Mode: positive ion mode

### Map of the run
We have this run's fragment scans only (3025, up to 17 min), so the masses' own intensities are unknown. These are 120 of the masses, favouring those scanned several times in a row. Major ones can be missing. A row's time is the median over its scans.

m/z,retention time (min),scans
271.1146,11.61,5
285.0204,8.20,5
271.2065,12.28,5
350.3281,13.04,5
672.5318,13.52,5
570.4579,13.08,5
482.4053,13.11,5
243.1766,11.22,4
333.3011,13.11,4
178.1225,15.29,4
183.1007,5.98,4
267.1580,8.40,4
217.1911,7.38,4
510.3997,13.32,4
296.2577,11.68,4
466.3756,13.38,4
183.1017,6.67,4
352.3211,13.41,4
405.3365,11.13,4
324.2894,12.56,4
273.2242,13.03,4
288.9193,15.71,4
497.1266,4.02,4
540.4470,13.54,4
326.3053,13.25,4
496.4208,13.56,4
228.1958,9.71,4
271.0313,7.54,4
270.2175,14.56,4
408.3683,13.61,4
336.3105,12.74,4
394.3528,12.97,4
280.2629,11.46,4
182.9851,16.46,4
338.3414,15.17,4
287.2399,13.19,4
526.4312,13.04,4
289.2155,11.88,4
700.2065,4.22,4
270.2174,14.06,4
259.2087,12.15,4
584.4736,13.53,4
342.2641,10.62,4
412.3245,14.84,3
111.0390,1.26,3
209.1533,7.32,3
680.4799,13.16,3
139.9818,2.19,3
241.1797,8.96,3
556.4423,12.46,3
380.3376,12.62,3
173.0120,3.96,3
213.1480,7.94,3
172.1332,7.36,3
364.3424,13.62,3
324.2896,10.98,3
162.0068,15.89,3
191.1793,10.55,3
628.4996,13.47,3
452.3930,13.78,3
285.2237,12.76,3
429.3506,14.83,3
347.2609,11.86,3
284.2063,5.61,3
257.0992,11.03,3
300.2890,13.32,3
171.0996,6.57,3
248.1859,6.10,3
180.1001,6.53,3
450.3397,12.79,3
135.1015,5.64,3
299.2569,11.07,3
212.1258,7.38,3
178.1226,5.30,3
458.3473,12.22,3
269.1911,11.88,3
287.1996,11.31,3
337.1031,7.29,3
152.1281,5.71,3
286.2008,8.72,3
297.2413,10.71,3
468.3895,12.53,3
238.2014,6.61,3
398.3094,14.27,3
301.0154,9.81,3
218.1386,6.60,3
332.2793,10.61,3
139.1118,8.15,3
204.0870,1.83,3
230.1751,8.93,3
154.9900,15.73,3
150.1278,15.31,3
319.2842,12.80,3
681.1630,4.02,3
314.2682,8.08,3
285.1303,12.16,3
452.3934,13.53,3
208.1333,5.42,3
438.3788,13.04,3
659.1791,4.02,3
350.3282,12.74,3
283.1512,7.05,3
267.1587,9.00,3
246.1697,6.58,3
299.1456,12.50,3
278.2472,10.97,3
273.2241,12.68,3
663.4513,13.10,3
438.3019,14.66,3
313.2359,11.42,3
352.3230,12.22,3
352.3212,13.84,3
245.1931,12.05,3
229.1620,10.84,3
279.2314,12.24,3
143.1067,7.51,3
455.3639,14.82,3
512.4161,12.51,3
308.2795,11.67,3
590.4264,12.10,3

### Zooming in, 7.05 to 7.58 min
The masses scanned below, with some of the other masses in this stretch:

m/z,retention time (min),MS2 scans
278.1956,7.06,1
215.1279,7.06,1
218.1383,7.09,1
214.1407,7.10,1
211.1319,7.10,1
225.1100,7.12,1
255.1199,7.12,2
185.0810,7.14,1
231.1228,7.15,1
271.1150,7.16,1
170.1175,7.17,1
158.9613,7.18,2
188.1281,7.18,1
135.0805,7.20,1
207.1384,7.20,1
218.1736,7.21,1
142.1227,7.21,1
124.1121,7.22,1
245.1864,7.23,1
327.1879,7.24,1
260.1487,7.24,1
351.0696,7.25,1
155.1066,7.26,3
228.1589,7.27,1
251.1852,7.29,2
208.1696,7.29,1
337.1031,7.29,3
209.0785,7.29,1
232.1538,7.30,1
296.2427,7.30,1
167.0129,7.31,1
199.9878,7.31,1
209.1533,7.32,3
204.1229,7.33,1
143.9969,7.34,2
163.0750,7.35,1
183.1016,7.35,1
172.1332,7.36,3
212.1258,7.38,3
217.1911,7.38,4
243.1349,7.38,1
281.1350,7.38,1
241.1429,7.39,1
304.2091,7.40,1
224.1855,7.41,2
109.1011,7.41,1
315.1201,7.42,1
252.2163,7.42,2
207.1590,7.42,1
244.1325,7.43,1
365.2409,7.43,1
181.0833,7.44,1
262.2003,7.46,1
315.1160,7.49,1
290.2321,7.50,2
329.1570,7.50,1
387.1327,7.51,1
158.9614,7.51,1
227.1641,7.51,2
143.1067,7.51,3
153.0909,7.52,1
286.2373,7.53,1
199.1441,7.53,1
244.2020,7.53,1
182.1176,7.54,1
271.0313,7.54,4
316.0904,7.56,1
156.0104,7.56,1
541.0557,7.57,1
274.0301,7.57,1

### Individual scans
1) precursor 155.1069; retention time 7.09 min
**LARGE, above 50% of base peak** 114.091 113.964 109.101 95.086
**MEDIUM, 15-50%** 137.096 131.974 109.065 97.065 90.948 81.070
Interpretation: Ion C9H15O2+, likely [M+H]+ of C9H14O2; structure open.
Peaks: m/z 137.096 C9H13O+ (loss of H2O); m/z 109.101 C8H13+ (loss of CH2O2); m/z 109.065 C7H9O+ (loss of C2H6O); m/z 97.065 C6H9O+ (loss of C3H6O); m/z 95.086 C7H11+ (loss of C2H4O2); m/z 81.070 C6H9+ (loss of C3H6O2)

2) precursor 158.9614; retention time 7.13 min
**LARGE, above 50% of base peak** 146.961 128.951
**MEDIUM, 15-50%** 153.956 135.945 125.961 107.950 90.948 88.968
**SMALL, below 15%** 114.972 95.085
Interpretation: Reads as salt cluster ion.

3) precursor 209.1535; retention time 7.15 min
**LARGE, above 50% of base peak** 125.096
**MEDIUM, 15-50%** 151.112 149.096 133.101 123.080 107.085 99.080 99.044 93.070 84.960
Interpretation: Ion C13H21O2+, likely [M+H]+ of C13H20O2; structure open.
Peaks: m/z 151.112 C10H15O+ (loss of C3H6O); m/z 149.096 C10H13O+ (loss of C3H8O); m/z 133.101 C10H13+ (loss of C3H8O2); m/z 125.096 C8H13O+ (loss of C5H8O); m/z 123.080 C8H11O+ (loss of C5H10O); m/z 107.085 C8H11+ (loss of C5H10O2); m/z 99.080 C6H11O+ (loss of C7H10O); m/z 99.044 C5H7O2+ (loss of C8H14); m/z 93.070 C7H9+ (loss of C6H12O2)
Chance of each structure for C13H20O2 [M+H]+: CC(=O)C=CC12OC1(C)CCCC2(C)C (21%); 3,5,5-trimethyl-4-(3-oxobutyl)cyclohex-2-en-1-one, CC(=O)CCC1C(C)=CC(=O)CC1(C)C (9%); other (70%)

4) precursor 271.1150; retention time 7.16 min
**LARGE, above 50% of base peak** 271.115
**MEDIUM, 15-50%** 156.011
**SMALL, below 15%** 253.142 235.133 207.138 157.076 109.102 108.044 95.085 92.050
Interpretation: Small ions: 109.102 C8H13+, 95.085 C7H11+, 92.050 C6H6N+.

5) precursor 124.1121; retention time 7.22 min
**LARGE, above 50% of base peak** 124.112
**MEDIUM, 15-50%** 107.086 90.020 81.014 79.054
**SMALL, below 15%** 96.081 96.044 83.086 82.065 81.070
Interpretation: Ion C8H14N+, likely [M+H]+ of C8H13N; structure open.
Peaks: m/z 124.112 precursor; m/z 107.086 C8H11+ (loss of NH3); m/z 96.081 C6H10N+ (loss of C2H4); m/z 83.086 C6H11+ (loss of C2H3N); m/z 82.065 C5H8N+ (loss of C3H6); m/z 81.070 C6H9+ (loss of C2H5N); m/z 79.054 C6H7+ (loss of C2H7N)

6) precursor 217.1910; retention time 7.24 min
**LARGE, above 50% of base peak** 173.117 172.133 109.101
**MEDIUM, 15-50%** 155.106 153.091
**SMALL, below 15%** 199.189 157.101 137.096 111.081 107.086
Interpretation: The ion at 109.101 would be the monomer if this is a proton-bound dimer. Mass differences fit C2H7N to 172.133. Small ions: 109.101 C8H13+.

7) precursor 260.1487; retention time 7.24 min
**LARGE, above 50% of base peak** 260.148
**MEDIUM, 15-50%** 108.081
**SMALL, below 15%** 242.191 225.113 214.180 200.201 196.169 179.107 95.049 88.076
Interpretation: Mass differences fit H2O + NH3 to 225.113. Small ions: 108.081 C7H10N+, 88.076 C4H10NO+. Ranked ion formulas (unconfirmed): C12H22NO5+, score 0.37.

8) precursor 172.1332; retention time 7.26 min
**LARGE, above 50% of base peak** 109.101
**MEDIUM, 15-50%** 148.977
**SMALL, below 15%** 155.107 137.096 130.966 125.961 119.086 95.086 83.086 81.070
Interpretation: Ion C9H18NO2+, likely [M+NH4]+ of C9H14O2; structure open.
Peaks: m/z 155.107 C9H15O2+ (loss of NH3); m/z 137.096 C9H13O+ (loss of H2O + NH3); m/z 119.086 C9H11+ (loss of 2 H2O + NH3); m/z 109.101 C8H13+ (loss of CH5NO2); m/z 95.086 C7H11+ (loss of C2H7NO2); m/z 83.086 C6H11+ (loss of C3H7NO2); m/z 81.070 C6H9+ (loss of C3H9NO2)

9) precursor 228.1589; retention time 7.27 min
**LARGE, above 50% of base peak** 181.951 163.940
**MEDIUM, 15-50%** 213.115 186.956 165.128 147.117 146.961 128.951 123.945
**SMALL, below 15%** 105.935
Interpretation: Ion C12H22NO3+, likely [M+NH4]+ of C12H18O3; structure open.

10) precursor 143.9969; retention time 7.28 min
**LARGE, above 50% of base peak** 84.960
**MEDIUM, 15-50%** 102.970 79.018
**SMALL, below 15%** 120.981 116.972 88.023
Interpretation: Probably not a sample metabolite as such: calcium adduct ion, CaC3H6NO3+.

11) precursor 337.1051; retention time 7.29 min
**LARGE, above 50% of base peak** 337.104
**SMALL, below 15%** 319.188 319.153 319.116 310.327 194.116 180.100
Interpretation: Tentative composition C18H18NaO5+. Another ion of the same compound would help confirm this.

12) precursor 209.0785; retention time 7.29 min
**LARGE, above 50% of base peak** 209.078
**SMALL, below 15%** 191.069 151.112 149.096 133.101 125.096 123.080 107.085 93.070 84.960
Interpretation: Ion C9H14NaO4+, likely [M+Na]+ of C9H14O4; structure open. Another ion of the same compound would help confirm this.
Peaks: m/z 209.078 precursor; m/z 125.096 C8H13O+ (loss of CHNaO3); m/z 123.080 C8H11O+ (loss of CH3NaO3); m/z 107.085 C8H11+ (loss of CH3NaO4); m/z 93.070 C7H9+ (loss of C2H5NaO4)

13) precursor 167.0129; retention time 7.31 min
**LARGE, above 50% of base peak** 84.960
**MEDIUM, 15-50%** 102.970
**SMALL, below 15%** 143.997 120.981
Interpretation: Reads as inorganic or metal-containing ion.

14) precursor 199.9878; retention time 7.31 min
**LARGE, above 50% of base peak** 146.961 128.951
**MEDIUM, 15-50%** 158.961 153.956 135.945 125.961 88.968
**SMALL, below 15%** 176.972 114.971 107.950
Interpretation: Reads as inorganic or metal-containing ion.

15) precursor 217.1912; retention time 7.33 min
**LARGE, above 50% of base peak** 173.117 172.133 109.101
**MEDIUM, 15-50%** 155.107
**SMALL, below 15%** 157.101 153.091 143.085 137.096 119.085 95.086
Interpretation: The ion at 109.101 would be the monomer if this is a proton-bound dimer. Mass differences fit C2H7N to 172.133. Small ions: 109.101 C8H13+.

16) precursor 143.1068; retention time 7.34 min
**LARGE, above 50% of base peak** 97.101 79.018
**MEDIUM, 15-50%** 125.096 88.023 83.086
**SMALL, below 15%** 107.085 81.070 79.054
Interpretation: Ion C8H15O2+, likely [M+H]+ of C8H14O2; structure open. Much of the strong signal is not assigned to this ion.

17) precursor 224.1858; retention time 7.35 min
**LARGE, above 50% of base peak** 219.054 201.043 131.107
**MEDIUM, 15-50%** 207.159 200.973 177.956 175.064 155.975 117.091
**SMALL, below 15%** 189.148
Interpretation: Ion C10H26NO4+, likely [M+NH4]+ of C10H22O4; structure open. Much of the strong signal is not assigned to this ion.

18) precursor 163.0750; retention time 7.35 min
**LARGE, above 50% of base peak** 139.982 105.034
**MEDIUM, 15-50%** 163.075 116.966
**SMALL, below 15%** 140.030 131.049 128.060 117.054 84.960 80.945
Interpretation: Composition C10H11O2+; not identified further.

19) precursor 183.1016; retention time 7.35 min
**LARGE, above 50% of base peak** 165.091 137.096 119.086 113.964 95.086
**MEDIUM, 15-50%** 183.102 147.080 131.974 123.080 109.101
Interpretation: Composition C10H15O3+; not identified further.
Peaks: m/z 183.102 precursor; m/z 165.091 C10H13O2+ (loss of H2O); m/z 147.080 C10H11O+ (loss of 2 H2O); m/z 137.096 C9H13O+ (loss of CH2O2); m/z 123.080 C8H11O+ (loss of C2H4O2); m/z 119.086 C9H11+ (loss of CH2O2 + H2O); m/z 109.101 C8H13+ (loss of C2H2O3); m/z 95.086 C7H11+ (loss of C3H4O3)

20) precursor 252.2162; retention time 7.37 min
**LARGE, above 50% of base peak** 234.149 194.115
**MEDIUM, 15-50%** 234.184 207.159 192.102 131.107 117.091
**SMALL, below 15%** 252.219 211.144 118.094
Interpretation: Tentative composition C12H30NO4+.

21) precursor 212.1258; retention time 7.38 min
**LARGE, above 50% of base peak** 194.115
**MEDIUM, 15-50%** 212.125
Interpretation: Tentative composition C9H19NNaO3+. This scan alone may not settle the call.
Peaks: m/z 212.125 precursor; m/z 194.115 C9H17NNaO2+ (loss of H2O)

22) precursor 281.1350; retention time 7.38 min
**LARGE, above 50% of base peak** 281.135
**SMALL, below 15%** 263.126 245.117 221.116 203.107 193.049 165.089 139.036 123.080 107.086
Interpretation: Tentative composition C13H22NaO5+.
Peaks: m/z 281.135 precursor; m/z 263.126 C13H20NaO4+ (loss of H2O); m/z 221.116 C13H17O3+; m/z 203.107 C13H15O2+; m/z 165.089 C8H14NaO2+ (loss of C5H8O3); m/z 139.036 C5H8NaO3+ (loss of C8H14O2); m/z 123.080 C8H11O+ (loss of C5H11NaO4); m/z 107.086 C8H11+ (loss of C5H11NaO5)

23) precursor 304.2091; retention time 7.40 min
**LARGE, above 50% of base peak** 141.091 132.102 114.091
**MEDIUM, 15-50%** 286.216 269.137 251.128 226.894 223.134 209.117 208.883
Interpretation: Not annotated.

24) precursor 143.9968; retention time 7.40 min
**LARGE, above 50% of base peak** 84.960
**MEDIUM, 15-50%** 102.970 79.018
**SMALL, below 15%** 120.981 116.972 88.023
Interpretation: Probably not a sample metabolite as such: calcium adduct ion, CaC3H6NO3+.

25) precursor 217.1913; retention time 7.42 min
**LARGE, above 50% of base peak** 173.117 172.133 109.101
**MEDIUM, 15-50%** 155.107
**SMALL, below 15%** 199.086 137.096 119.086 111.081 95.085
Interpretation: The ion at 109.101 would be the monomer if this is a proton-bound dimer. Mass differences fit C2H7N to 172.133. Small ions: 109.101 C8H13+.

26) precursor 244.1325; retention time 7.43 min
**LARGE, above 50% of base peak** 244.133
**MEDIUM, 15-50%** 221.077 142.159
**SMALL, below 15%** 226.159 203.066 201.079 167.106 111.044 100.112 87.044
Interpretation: Tentative composition C15H18NO2+.

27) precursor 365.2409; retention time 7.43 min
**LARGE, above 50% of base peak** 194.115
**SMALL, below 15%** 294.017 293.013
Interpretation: Tentative composition C18H34N2NaO4+.
Peaks: m/z 194.115 C9H17NNaO2+ (loss of C9H17NO2)

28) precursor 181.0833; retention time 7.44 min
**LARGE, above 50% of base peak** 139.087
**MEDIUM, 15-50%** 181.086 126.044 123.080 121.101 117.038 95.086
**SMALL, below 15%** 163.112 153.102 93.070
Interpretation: Tentative composition C8H14NaO3+. This spectrum alone may not be enough to confirm it. Much of the strong signal is not assigned to this ion.

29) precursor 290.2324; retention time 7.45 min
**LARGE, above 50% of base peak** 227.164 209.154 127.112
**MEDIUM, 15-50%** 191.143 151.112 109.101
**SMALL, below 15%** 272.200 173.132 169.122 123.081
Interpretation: Tentative composition C15H32NO4+.
Peaks: m/z 227.164 C13H23O3+; m/z 209.154 C13H21O2+; m/z 191.143 C13H19O+; m/z 173.132 C13H17+; m/z 151.112 C10H15O+; m/z 127.112 C8H15O+ (loss of C7H17NO3); m/z 123.081 C8H11O+; m/z 109.101 C8H13+

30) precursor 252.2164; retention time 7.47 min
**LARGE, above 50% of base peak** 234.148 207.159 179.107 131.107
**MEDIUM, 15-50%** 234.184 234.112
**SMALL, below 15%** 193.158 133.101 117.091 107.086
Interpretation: Mass differences fit C2H7N to 207.159.

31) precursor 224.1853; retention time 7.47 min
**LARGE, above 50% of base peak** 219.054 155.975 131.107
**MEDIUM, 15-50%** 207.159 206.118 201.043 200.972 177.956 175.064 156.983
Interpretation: Ion C10H26NO4+, likely [M+NH4]+ of C10H22O4; structure open. Much of the strong signal is not assigned to this ion.

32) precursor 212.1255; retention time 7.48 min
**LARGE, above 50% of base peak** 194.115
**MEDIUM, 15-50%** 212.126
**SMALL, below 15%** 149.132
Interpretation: Tentative composition C9H19NNaO3+. This scan alone may not settle the call.
Peaks: m/z 212.126 precursor; m/z 194.115 C9H17NNaO2+ (loss of H2O)

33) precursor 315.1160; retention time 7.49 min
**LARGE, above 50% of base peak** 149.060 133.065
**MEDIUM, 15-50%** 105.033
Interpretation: Ranked ion formulas (unconfirmed): C11H20N2NaO7+, score 0.13.

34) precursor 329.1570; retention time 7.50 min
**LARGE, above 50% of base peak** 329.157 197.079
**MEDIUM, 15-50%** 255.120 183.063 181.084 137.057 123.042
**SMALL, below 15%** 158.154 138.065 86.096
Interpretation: Small ions: 158.154 C9H20NO+, 138.065 C6H8N3O+, 86.096 C5H12N+. Possible markers: 86.096 (leucine or isoleucine immonium).

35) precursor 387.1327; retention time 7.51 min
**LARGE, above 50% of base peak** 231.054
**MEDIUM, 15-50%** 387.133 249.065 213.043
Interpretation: Ranked ion formulas (unconfirmed): C23H19N2O4+, score 0.15.

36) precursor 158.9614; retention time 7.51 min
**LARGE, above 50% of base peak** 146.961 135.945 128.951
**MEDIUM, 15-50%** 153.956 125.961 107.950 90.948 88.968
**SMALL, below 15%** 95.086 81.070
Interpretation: Reads as salt cluster ion.

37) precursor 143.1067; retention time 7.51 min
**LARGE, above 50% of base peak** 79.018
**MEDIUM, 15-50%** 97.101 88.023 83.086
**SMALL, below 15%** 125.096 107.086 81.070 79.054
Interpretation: Ion C8H15O2+, likely [M+H]+ of C8H14O2; structure open. Much of the strong signal is not assigned to this ion.

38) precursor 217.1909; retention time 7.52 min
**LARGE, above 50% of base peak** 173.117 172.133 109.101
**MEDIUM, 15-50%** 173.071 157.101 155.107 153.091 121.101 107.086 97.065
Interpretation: The ion at 109.101 would be the monomer if this is a proton-bound dimer. Mass differences fit C2H7N to 172.133. Small ions: 109.101 C8H13+.

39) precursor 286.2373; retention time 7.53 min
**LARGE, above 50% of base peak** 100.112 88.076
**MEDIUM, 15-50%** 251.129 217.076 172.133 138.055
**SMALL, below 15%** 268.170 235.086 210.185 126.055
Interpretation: Ion C16H32NO3+, likely [M+H]+ of C16H31NO3; structure open.
Peaks: m/z 210.185 C13H24NO+ (loss of C3H8O2); m/z 172.133 C9H18NO2+ (loss of C7H14O); m/z 126.055 C6H8NO2+; m/z 100.112 C6H14N+ (loss of C10H18O3); m/z 88.076 C4H10NO+ (loss of C12H22O2)

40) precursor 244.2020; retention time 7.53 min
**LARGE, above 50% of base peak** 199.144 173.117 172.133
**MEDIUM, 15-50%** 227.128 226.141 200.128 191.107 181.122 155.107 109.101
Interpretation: Mass differences fit C2H7N to 199.144. Small ions: 109.101 C8H13+.

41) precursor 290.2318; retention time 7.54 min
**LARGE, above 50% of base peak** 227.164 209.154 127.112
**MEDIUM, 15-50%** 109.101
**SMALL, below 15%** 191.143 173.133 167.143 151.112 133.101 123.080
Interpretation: Ion C15H32NO4+, likely [M+NH4]+ of C15H28O4; structure open.
Peaks: m/z 227.164 C13H23O3+; m/z 209.154 C13H21O2+; m/z 191.143 C13H19O+; m/z 173.133 C13H17+; m/z 151.112 C10H15O+; m/z 133.101 C10H13+; m/z 127.112 C8H15O+ (loss of C7H17NO3); m/z 123.080 C8H11O+; m/z 109.101 C8H13+

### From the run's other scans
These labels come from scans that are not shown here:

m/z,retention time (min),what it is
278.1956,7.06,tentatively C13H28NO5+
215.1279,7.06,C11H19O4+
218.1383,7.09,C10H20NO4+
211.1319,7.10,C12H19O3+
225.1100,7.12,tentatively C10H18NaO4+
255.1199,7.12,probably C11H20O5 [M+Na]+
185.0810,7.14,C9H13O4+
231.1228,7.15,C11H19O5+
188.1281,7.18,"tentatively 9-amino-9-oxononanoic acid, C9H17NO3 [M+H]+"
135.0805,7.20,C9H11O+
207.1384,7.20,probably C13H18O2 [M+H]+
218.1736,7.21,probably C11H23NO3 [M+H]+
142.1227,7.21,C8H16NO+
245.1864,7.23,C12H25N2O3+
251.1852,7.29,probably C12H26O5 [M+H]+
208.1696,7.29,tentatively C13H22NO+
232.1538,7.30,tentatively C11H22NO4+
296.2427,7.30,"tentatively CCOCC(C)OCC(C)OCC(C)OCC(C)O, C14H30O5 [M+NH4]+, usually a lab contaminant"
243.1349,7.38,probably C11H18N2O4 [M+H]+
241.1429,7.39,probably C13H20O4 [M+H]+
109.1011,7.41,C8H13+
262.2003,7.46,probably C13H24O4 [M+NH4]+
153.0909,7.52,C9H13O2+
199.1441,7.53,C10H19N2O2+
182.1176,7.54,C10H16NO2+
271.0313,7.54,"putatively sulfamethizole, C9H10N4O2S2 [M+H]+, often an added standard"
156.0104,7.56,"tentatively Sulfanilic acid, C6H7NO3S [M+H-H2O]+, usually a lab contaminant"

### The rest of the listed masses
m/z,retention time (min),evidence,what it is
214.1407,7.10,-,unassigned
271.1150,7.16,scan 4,unassigned
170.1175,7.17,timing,probably [M+H-H2O]+ of the molecule that gives 188.1281 (tentatively 9-amino-9-oxononanoic acid)
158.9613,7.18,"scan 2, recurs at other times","probably a salt cluster ion (perhaps background, or a peak's tail)"
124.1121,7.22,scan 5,probably C8H13N [M+H]+
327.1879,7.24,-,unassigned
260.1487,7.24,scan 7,unassigned
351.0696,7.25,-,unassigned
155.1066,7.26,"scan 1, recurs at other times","probably C9H14O2 [M+H]+ (perhaps background, or a peak's tail)"
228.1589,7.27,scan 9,probably C12H18O3 [M+NH4]+
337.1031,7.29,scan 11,tentatively C18H18NaO5+
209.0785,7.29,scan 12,probably C9H14O4 [M+Na]+
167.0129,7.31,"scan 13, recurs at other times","probably an inorganic or metal-containing ion (perhaps background, or a peak's tail)"
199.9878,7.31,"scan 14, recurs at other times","probably an inorganic or metal-containing ion (perhaps background, or a peak's tail)"
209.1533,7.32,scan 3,probably C13H20O2 [M+H]+
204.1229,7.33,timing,probably [M+NH4]+ of the molecule that gives 209.0785 (C9H14O4)
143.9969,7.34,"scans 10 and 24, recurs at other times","probably a calcium adduct ion (perhaps background, or a peak's tail)"
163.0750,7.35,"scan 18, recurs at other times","probably C10H11O2+ (perhaps background, or a peak's tail)"
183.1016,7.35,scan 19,C10H15O3+
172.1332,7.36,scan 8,probably C9H14O2 [M+NH4]+
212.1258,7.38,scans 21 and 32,tentatively C9H19NNaO3+
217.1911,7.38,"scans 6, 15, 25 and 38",unassigned
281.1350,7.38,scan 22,tentatively C13H22NaO5+
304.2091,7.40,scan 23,unassigned
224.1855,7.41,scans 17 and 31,probably C10H22O4 [M+NH4]+ (the spectrum may be mixed)
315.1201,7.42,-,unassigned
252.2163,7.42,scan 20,tentatively C12H30NO4+
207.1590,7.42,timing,probably [M+H]+ of the molecule that gives 224.1855 (C10H22O4)
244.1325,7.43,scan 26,tentatively C15H18NO2+
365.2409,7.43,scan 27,tentatively C18H34N2NaO4+
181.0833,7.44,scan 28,tentatively C8H14NaO3+ (the spectrum may be mixed)
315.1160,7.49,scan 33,unassigned
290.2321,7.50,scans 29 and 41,probably C15H28O4 [M+NH4]+
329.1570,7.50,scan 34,unassigned
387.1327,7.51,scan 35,unassigned
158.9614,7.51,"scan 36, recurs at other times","probably a salt cluster ion (perhaps background, or a peak's tail)"
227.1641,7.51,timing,probably [M+H-H2O]+ of the molecule that gives 262.2003 (C13H24O4)
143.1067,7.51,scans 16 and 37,probably C8H14O2 [M+H]+ (the spectrum may be mixed)
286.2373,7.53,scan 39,probably C16H31NO3 [M+H]+
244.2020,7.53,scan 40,unassigned
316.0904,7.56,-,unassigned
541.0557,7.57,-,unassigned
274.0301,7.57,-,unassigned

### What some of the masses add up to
- At 7.18 min, 2 masses probably come from one molecule, tentatively 9-amino-9-oxononanoic acid (C9H17NO3): 188.1281 [M+H]+ and 170.1175 [M+H-H2O]+.
- At 7.29 min, 2 masses probably come from one molecule, C9H14O4: 209.0785 [M+Na]+ and 204.1229 [M+NH4]+.
- At 7.41 min, 2 masses probably come from one molecule, C10H22O4: 224.1855 [M+NH4]+ and 207.1590 [M+H]+.
- At 7.46 min, 2 masses probably come from one molecule, C13H24O4: 262.2003 [M+NH4]+ and 227.1641 [M+H-H2O]+.